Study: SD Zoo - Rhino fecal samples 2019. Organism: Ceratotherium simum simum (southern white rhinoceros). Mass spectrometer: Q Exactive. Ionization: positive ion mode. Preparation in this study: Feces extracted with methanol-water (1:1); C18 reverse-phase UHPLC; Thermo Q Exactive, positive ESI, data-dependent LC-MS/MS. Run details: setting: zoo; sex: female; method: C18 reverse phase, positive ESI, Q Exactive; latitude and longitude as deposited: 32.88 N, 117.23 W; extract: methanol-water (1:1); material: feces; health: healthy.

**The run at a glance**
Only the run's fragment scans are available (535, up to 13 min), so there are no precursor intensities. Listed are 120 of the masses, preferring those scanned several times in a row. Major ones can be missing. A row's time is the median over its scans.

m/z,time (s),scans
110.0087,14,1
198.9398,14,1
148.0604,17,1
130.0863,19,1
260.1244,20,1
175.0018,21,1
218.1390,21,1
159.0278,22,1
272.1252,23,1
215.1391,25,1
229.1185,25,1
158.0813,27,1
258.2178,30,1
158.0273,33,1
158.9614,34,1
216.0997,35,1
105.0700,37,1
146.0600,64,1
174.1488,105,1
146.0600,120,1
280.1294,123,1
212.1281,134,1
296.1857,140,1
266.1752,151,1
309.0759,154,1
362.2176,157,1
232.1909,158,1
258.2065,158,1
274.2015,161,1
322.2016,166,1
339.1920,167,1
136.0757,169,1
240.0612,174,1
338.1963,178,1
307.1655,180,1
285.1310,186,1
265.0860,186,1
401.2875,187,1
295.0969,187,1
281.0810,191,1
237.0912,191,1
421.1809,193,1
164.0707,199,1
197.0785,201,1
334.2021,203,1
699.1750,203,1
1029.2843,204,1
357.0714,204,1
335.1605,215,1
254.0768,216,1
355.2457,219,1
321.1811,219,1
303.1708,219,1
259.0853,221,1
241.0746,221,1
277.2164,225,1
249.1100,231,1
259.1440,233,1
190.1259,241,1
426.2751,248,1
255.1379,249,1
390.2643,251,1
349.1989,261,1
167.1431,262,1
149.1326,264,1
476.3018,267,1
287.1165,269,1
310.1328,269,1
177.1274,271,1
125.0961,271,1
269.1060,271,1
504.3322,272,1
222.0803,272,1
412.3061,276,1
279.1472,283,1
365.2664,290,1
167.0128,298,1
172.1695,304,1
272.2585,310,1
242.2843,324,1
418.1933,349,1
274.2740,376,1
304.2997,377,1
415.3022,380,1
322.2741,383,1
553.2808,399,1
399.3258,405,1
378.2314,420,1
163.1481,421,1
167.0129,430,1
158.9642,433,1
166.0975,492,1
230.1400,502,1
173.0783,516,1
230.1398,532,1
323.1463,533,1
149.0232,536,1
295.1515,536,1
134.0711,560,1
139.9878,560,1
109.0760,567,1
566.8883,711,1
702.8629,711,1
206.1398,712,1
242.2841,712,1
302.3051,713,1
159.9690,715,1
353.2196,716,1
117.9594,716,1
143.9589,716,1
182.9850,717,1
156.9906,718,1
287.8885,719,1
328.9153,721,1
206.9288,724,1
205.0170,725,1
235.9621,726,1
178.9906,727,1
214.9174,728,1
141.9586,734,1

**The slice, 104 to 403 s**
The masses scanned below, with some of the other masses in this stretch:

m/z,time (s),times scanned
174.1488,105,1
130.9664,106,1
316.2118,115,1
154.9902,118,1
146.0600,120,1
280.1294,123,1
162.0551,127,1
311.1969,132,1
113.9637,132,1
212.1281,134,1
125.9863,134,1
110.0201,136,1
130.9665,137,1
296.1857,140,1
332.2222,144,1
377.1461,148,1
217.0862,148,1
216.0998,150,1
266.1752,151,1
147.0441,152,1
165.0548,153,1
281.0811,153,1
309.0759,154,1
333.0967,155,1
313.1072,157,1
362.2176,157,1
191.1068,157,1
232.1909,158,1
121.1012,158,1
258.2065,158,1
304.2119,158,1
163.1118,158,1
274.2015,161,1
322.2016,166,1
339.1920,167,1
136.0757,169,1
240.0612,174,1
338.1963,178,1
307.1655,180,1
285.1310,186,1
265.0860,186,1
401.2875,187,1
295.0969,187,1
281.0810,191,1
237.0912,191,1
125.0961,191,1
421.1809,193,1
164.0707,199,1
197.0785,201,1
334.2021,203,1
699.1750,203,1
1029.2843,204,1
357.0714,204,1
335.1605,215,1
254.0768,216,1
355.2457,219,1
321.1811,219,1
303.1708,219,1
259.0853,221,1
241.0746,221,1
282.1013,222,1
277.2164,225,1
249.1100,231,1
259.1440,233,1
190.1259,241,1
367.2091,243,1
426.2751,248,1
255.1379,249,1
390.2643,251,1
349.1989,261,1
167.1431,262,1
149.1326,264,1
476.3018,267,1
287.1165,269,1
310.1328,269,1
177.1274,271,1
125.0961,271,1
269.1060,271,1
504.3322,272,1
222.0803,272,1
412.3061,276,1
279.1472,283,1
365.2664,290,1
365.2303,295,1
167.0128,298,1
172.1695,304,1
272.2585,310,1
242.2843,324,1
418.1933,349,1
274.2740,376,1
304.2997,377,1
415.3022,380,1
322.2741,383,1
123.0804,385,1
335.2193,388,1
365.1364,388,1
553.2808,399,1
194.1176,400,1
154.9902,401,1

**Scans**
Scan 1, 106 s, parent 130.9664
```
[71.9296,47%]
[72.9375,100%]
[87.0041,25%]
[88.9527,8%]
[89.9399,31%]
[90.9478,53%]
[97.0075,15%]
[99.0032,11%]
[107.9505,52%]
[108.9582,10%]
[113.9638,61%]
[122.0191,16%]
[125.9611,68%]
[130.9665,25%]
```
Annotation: Probably not a sample metabolite as such: iron adduct ion, FeC2H5NO2+. Confidence 0.97.

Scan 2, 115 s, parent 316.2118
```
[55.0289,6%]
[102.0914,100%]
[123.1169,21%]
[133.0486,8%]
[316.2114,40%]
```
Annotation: Likely formula C16H29NO5 ([M+H]+, ion C16H30NO5+). A better scan would help confirm this. Confidence 0.83.
Assigned peaks: m/z 102.0914 C5H12NO+; m/z 123.1169 C9H15+; m/z 316.2114 C16H30NO5+ precursor

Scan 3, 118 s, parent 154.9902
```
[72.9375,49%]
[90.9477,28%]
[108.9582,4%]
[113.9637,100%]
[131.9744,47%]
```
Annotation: Reads as inorganic or metal-containing ion. Confidence 0.80.

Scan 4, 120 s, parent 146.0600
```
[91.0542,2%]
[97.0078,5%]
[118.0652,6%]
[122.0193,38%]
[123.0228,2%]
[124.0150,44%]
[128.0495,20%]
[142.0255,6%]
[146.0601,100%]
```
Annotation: Composition C9H8NO+; not identified further.

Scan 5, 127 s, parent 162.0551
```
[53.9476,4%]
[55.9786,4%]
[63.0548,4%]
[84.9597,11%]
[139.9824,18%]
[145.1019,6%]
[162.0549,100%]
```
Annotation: Ion formula probably C9H8NO2+. A better scan would help confirm this.

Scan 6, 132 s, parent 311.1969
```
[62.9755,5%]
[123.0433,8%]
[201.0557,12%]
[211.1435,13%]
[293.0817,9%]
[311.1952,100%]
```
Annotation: Ion formula probably C16H27N2O4+. This ion alone may not settle the call.

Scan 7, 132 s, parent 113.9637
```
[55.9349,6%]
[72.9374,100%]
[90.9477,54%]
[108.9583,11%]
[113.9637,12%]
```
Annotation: Probably not a sample metabolite as such: iron adduct ion, FeC2H4NO+. Confidence 0.97.

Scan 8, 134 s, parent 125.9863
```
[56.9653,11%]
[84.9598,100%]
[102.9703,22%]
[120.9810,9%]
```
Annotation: Probably not a sample metabolite as such: calcium adduct ion, CaC3H4NO2+. Confidence 0.65.

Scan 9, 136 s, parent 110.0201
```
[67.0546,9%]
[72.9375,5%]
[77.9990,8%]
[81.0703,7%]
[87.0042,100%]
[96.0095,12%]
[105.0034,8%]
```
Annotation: Reads as inorganic or metal-containing ion. A better scan would help confirm this. Confidence 0.90.

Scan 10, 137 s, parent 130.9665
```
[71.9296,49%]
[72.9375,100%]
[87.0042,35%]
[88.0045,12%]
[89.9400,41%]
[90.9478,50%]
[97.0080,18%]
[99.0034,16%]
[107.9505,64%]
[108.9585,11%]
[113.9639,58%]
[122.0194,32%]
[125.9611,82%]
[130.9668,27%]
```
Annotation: Probably not a sample metabolite as such: iron adduct ion, FeC2H5NO2+. Confidence 0.97.

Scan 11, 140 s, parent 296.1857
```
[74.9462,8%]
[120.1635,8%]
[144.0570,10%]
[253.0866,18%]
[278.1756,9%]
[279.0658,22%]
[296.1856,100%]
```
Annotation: Ion formula probably C16H26NO4+. A better scan would help confirm this.

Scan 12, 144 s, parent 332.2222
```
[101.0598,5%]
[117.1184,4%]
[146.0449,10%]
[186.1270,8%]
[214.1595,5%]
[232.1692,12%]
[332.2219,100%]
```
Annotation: Ion formula probably C20H30NO3+. A better scan would help confirm this. Confidence 0.80.
Assigned peaks: m/z 101.0598 C5H9O2+; m/z 186.1270 C13H16N+; m/z 214.1595 C15H20N+; m/z 232.1692 C15H22NO+; m/z 332.2219 C20H30NO3+ precursor

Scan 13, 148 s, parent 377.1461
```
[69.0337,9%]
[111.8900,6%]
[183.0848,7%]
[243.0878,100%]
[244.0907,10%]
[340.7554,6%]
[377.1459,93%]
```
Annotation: [M+H]+ of C17H20N4O6, probably Riboflavin, Cc1cc2nc3c(=O)[nH]c(=O)nc-3n(CC(O)C(O)C(O)CO)c2cc1C. Confidence 0.88. Class: Pteridines and derivatives.
Chance of each structure for C17H20N4O6 [M+H]+: Riboflavin, Cc1cc2nc3c(=O)[nH]c(=O)nc-3n(CC(O)C(O)C(O)CO)c2cc1C, p=88%; not listed, p=12%
Assigned peaks: m/z 69.0337 C4H5O+; m/z 243.0878 C12H11N4O2+ from *n1c2nc(=O)[nH]c(=O)c-2nc2cc(C)c(C)cc21; m/z 377.1459 C17H21N4O6+ precursor

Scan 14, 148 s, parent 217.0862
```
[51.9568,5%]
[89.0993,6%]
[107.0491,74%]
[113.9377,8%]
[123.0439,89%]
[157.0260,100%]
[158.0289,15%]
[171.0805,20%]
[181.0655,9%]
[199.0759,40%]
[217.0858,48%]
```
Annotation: Ion formula probably C13H13O3+. Confidence 0.66.
Assigned peaks: m/z 107.0491 C7H7O+; m/z 123.0439 C7H7O2+ (loss of C6H6O); m/z 171.0805 C12H11O+ (loss of CH2O2); m/z 181.0655 C13H9O+ (loss of 2 H2O); m/z 199.0759 C13H11O2+ (loss of H2O); m/z 217.0858 C13H13O3+ precursor

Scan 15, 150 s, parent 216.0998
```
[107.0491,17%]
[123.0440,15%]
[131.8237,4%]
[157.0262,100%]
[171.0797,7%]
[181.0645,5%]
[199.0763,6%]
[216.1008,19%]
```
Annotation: Likely formula C11H15NO2 ([M+Na]+, ion C11H15NNaO2+). A better scan would help confirm this. Confidence 0.80.
Assigned peaks: m/z 107.0491 C7H7O+; m/z 123.0440 C7H7O2+ (loss of C4H8NNa); m/z 157.0262 C8H6NaO2+ (loss of C3H9N); m/z 216.1008 C11H15NNaO2+ precursor

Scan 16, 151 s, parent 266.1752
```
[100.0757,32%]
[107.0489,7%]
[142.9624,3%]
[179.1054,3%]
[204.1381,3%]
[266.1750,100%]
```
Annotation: Likely formula C15H23NO3 ([M+H]+, ion C15H24NO3+). Confidence 0.89.
Assigned peaks: m/z 100.0757 C5H10NO+; m/z 107.0489 C7H7O+; m/z 204.1381 C13H18NO+ (loss of C2H6O2); m/z 266.1750 C15H24NO3+ precursor

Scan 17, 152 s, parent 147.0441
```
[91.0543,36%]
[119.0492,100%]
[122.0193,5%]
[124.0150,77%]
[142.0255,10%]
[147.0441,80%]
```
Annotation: Composition C9H7O2+; not identified further. Confidence 0.98.
Assigned peaks: m/z 91.0543 C7H7+ (loss of C2O2); m/z 119.0492 C8H7O+ (loss of CO); m/z 147.0441 C9H7O2+ precursor

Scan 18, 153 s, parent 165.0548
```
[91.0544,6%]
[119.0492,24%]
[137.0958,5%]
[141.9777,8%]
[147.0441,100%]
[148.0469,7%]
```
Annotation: Composition C9H9O3+; not identified further. Confidence 1.00.
Assigned peaks: m/z 91.0544 C7H7+ (loss of C2H2O3); m/z 119.0492 C8H7O+ (loss of CH2O2); m/z 147.0441 C9H7O2+ (loss of H2O)

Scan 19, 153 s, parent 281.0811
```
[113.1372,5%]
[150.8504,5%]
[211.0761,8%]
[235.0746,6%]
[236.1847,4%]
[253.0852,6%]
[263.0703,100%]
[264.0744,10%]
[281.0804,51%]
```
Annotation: Likely formula C17H12O4 ([M+H]+, ion C17H13O4+). Confidence 0.99.
Assigned peaks: m/z 211.0761 C14H11O2+ (loss of C3H2O2); m/z 235.0746 C16H11O2+ (loss of CH2O2); m/z 253.0852 C16H13O3+ (loss of CO); m/z 263.0703 C17H11O3+ (loss of H2O); m/z 281.0804 C17H13O4+ precursor

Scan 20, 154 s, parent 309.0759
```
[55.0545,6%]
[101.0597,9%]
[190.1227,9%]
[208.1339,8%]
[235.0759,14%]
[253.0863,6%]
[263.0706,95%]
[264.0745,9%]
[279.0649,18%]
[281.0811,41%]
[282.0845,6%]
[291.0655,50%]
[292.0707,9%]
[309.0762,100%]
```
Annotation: Composition C18H13O5+; not identified further. Confidence 1.00.
Assigned peaks: m/z 235.0759 C16H11O2+ (loss of C2H2O3); m/z 253.0863 C16H13O3+ (loss of C2O2); m/z 263.0706 C17H11O3+ (loss of CH2O2); m/z 279.0649 C17H11O4+ (loss of CH2O); m/z 281.0811 C17H13O4+ (loss of CO); m/z 291.0655 C18H11O4+ (loss of H2O); m/z 309.0762 C18H13O5+ precursor

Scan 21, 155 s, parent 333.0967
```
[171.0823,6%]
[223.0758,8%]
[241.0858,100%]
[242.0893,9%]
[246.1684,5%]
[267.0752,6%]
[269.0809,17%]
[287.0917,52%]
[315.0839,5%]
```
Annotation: Likely formula C17H16O7 ([M+H]+, ion C17H17O7+). Confidence 0.95.
Assigned peaks: m/z 223.0758 C15H11O2+; m/z 241.0858 C15H13O3+ (loss of C2H4O4); m/z 269.0809 C16H13O4+ (loss of CH2O2 + H2O); m/z 287.0917 C16H15O5+ (loss of CH2O2)

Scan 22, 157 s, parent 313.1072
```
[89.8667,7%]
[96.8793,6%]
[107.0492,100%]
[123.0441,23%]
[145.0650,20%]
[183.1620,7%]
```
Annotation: Composition C18H17O5+; not identified further. Confidence 1.00.
Assigned peaks: m/z 107.0492 C7H7O+; m/z 123.0441 C7H7O2+; m/z 145.0650 C10H9O+

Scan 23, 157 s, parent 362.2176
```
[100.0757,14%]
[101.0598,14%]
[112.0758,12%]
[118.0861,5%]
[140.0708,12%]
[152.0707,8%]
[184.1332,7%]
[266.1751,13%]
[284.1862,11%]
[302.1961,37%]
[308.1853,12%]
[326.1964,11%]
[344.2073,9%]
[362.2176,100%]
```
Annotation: Likely formula C17H31NO7 ([M+H]+, ion C17H32NO7+). Confidence 0.98.
Assigned peaks: m/z 100.0757 C5H10NO+; m/z 101.0598 C5H9O2+; m/z 112.0758 C6H10NO+; m/z 118.0861 C5H12NO2+; m/z 140.0708 C7H10NO2+; m/z 152.0707 C8H10NO2+; m/z 184.1332 C10H18NO2+; m/z 266.1751 C15H24NO3+; m/z 284.1862 C15H26NO4+ (loss of C2H6O3); m/z 302.1961 C15H28NO5+ (loss of C2H4O2); m/z 308.1853 C17H26NO4+ (loss of 3 H2O); m/z 326.1964 C17H28NO5+ (loss of 2 H2O); m/z 344.2073 C17H30NO6+ (loss of H2O); m/z 362.2176 C17H32NO7+ precursor

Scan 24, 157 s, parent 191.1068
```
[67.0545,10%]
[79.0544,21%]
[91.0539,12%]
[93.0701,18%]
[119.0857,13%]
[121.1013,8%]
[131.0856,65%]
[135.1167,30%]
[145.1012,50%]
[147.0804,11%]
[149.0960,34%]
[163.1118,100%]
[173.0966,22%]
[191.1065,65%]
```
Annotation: Composition C12H15O2+; not identified further. Confidence 1.00.
Assigned peaks: m/z 67.0545 C5H7+; m/z 79.0544 C6H7+; m/z 91.0539 C7H7+; m/z 93.0701 C7H9+ (loss of C5H6O2); m/z 119.0857 C9H11+ (loss of C3H4O2); m/z 121.1013 C9H13+ (loss of C3H2O2); m/z 131.0856 C10H11+ (loss of C2H4O2); m/z 135.1167 C10H15+ (loss of C2O2); m/z 145.1012 C11H13+ (loss of CH2O2); m/z 147.0804 C10H11O+ (loss of C2H4O); m/z 149.0960 C10H13O+ (loss of C2H2O); m/z 163.1118 C11H15O+ (loss of CO); m/z 173.0966 C12H13O+ (loss of H2O); m/z 191.1065 C12H15O2+ precursor

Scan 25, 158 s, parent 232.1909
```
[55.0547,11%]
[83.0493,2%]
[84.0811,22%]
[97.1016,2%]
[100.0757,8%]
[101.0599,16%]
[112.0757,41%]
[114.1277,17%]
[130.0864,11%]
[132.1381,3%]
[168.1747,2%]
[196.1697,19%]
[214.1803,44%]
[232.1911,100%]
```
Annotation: Likely formula C12H25NO3 ([M+H]+, ion C12H26NO3+). Confidence 0.99.
Assigned peaks: m/z 55.0547 C4H7+; m/z 83.0493 C5H7O+; m/z 84.0811 C5H10N+; m/z 97.1016 C7H13+; m/z 100.0757 C5H10NO+; m/z 101.0599 C5H9O2+; m/z 112.0757 C6H10NO+; m/z 114.1277 C7H16N+; m/z 130.0864 C6H12NO2+; m/z 132.1381 C7H18NO+; m/z 168.1747 C11H22N+ (loss of CH2O2 + H2O); m/z 196.1697 C12H22NO+ (loss of 2 H2O); m/z 214.1803 C12H24NO2+ (loss of H2O); m/z 232.1911 C12H26NO3+ precursor

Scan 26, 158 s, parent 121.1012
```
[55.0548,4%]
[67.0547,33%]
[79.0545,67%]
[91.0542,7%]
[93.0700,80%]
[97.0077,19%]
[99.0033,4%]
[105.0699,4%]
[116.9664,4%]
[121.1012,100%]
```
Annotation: Composition C9H13+; not identified further. Confidence 1.00.
Assigned peaks: m/z 55.0548 C4H7+ (loss of C5H6); m/z 67.0547 C5H7+ (loss of C4H6); m/z 79.0545 C6H7+ (loss of C3H6); m/z 91.0542 C7H7+ (loss of C2H6); m/z 93.0700 C7H9+ (loss of C2H4); m/z 105.0699 C8H9+ (loss of CH4); m/z 121.1012 C9H13+ precursor

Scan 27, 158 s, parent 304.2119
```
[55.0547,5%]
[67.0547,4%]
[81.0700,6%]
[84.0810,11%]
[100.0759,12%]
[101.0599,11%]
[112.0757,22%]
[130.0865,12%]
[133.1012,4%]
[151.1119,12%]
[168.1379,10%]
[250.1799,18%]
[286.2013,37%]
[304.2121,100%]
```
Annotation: Likely formula C15H29NO5 ([M+H]+, ion C15H30NO5+). Confidence 0.99.
Chance of each structure for C15H29NO5 [M+H]+: O=C(O)CCCCCCCC(O)CNCCCCC(=O)O (in silico), p=11%; not listed, p=89%
Assigned peaks: m/z 55.0547 C4H7+; m/z 67.0547 C5H7+; m/z 81.0700 C6H9+; m/z 84.0810 C5H10N+; m/z 100.0759 C5H10NO+; m/z 101.0599 C5H9O2+; m/z 112.0757 C6H10NO+; m/z 130.0865 C6H12NO2+; m/z 133.1012 C10H13+; m/z 151.1119 C10H15O+; m/z 168.1379 C10H18NO+; m/z 250.1799 C15H24NO2+ (loss of 3 H2O); m/z 286.2013 C15H28NO4+ (loss of H2O); m/z 304.2121 C15H30NO5+ precursor

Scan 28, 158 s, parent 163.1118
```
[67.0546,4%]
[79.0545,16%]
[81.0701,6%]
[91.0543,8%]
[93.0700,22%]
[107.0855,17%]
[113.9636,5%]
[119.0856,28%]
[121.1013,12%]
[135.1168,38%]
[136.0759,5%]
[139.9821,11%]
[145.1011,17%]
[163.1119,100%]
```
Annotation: Composition C11H15O+; not identified further. Confidence 1.00.
Assigned peaks: m/z 67.0546 C5H7+ (loss of C6H8O); m/z 79.0545 C6H7+ (loss of C5H8O); m/z 81.0701 C6H9+ (loss of C5H6O); m/z 91.0543 C7H7+ (loss of C4H8O); m/z 93.0700 C7H9+ (loss of C4H6O); m/z 107.0855 C8H11+ (loss of C3H4O); m/z 119.0856 C9H11+ (loss of C2H4O); m/z 121.1013 C9H13+ (loss of C2H2O); m/z 135.1168 C10H15+ (loss of CO); m/z 145.1011 C11H13+ (loss of H2O); m/z 163.1119 C11H15O+ precursor

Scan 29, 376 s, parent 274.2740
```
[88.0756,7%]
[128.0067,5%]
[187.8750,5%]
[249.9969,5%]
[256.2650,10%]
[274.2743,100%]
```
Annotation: Composition C16H36NO2+; not identified further.

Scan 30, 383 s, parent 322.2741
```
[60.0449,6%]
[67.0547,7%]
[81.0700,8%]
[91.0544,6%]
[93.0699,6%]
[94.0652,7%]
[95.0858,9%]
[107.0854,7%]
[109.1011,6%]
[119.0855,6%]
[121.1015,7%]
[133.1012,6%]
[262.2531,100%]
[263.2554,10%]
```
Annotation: A weak lead: Cer 20:2;O2, C20H37NO3, [M+H-H2O]+. Confidence 0.54.
Assigned peaks: m/z 60.0449 C2H6NO+; m/z 67.0547 C5H7+; m/z 81.0700 C6H9+; m/z 91.0544 C7H7+; m/z 93.0699 C7H9+; m/z 94.0652 C6H8N+; m/z 95.0858 C7H11+; m/z 107.0854 C8H11+; m/z 109.1011 C8H13+; m/z 119.0855 C9H11+; m/z 121.1015 C9H13+; m/z 133.1012 C10H13+; m/z 262.2531 C18H32N+ (loss of C2H4O2)

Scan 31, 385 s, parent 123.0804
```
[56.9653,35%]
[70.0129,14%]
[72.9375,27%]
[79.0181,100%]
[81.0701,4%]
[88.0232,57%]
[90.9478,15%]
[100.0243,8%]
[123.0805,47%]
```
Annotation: Likely formula C8H10O ([M+H]+, ion C8H11O+). Much of the strong signal is not assigned to this ion.

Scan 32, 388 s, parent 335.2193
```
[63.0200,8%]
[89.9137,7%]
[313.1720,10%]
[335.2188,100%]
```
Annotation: Ion formula probably C18H32NaO4+.

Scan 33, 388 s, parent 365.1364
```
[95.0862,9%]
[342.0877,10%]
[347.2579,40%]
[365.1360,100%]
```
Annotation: Ion formula probably C20H22NaO5+. A better scan would help confirm this.

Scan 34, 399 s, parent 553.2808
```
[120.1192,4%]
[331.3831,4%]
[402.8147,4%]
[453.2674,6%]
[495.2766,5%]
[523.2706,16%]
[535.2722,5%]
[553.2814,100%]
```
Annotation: Precursor loses CH2O to 523.2706. Formula candidates: C33H37N4O4+, score 0.32. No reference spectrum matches.

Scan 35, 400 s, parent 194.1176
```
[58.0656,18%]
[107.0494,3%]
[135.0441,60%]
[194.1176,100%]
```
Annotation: Tentatively (4-carboxyphenyl)methyl-trimethylazanium, C[N+](C)(C)Cc1ccc(C(=O)O)cc1 (C11H16NO2, [M]+). Confidence 0.57.
Chance of each structure for C11H16NO2 [M]+: (4-carboxyphenyl)methyl-trimethylazanium, C[N+](C)(C)Cc1ccc(C(=O)O)cc1, p=57%; (3-carboxyphenyl)methyl-trimethylazanium, C[N+](C)(C)Cc1cccc(C(=O)O)c1, p=6%; not listed, p=37%
Assigned peaks: m/z 58.0656 C3H8N+; m/z 107.0494 C7H7O+ (loss of C4H9NO); m/z 135.0441 C8H7O2+ (loss of C3H9N); m/z 194.1176 C11H16NO2+ precursor

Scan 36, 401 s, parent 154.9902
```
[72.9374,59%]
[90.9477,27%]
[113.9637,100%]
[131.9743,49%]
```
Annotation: Reads as inorganic or metal-containing ion. Confidence 0.80.

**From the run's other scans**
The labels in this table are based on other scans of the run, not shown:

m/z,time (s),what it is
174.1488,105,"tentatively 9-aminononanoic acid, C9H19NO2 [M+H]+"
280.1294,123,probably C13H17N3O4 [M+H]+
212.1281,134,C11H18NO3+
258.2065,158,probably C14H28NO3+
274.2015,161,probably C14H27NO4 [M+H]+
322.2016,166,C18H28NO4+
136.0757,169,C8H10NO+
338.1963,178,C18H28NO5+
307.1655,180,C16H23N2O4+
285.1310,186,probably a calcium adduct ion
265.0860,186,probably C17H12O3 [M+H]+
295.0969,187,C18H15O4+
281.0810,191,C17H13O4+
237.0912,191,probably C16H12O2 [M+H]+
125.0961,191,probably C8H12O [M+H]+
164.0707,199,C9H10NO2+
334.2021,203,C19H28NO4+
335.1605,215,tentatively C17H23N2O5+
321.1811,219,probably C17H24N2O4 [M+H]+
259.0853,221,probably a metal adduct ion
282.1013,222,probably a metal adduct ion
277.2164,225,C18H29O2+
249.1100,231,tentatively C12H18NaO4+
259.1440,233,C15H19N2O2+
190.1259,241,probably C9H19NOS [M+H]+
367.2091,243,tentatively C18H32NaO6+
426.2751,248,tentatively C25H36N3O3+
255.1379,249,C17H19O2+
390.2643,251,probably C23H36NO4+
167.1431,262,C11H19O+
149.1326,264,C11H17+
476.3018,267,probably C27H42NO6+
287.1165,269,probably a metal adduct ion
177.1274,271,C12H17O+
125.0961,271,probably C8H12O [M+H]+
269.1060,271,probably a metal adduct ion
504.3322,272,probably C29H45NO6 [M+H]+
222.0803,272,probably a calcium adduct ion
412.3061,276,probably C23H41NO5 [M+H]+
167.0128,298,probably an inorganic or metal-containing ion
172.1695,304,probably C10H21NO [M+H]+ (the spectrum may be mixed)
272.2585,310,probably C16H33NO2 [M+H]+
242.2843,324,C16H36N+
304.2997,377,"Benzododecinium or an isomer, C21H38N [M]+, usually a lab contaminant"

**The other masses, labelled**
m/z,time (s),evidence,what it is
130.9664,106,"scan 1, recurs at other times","probably an iron adduct ion (perhaps background, or a peak's tail)"
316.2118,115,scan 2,probably C16H29NO5 [M+H]+
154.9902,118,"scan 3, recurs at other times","probably an inorganic or metal-containing ion (perhaps background, or a peak's tail)"
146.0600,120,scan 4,probably C9H8NO+
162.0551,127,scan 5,tentatively C9H8NO2+
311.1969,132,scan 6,tentatively C16H27N2O4+
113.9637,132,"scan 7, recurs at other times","probably an iron adduct ion (perhaps background, or a peak's tail)"
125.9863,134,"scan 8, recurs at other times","probably a calcium adduct ion (perhaps background, or a peak's tail)"
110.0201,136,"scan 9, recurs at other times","probably an inorganic or metal-containing ion (perhaps background, or a peak's tail)"
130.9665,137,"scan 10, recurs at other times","probably an iron adduct ion (perhaps background, or a peak's tail)"
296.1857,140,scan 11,tentatively C16H26NO4+
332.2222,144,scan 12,tentatively C20H30NO3+
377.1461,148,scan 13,"likely Riboflavin, C17H20N4O6 [M+H]+"
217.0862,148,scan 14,tentatively C13H13O3+
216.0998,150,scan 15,probably C11H15NO2 [M+Na]+
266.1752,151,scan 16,probably C15H23NO3 [M+H]+
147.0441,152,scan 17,C9H7O2+
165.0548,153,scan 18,C9H9O3+
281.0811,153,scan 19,probably C17H12O4 [M+H]+
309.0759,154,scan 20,C18H13O5+
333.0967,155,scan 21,probably C17H16O7 [M+H]+
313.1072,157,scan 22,C18H17O5+
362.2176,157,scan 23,probably C17H31NO7 [M+H]+
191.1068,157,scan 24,C12H15O2+
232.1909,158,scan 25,probably C12H25NO3 [M+H]+
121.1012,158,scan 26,C9H13+
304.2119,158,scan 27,probably C15H29NO5 [M+H]+
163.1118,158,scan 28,C11H15O+
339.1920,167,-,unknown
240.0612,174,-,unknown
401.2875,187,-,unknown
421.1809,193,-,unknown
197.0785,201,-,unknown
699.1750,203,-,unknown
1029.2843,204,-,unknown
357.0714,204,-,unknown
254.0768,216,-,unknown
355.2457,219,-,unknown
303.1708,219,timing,probably [M+H-H2O]+ of the molecule that gives 321.1811 (C17H24N2O4)
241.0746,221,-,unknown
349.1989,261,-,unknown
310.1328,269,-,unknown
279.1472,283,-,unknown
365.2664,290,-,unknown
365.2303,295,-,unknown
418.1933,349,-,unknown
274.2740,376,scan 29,probably C16H36NO2+
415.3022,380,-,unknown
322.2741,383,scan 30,"tentatively Cer 20:2;O2, C20H37NO3 [M+H-H2O]+"
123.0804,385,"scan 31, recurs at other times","probably C8H10O [M+H]+ (the spectrum may be mixed) (perhaps background, or a peak's tail)"
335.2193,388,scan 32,tentatively C18H32NaO4+
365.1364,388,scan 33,tentatively C20H22NaO5+
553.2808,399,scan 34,unknown
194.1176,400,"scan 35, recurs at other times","tentatively (4-carboxyphenyl)methyl-trimethylazanium, C11H16NO2 [M]+, usually a lab contaminant (perhaps background, or a peak's tail)"
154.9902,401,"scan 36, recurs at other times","probably an inorganic or metal-containing ion (perhaps background, or a peak's tail)"

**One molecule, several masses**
- At 219 s, 2 masses probably come from one molecule, C17H24N2O4: 321.1811 [M+H]+ and 303.1708 [M+H-H2O]+.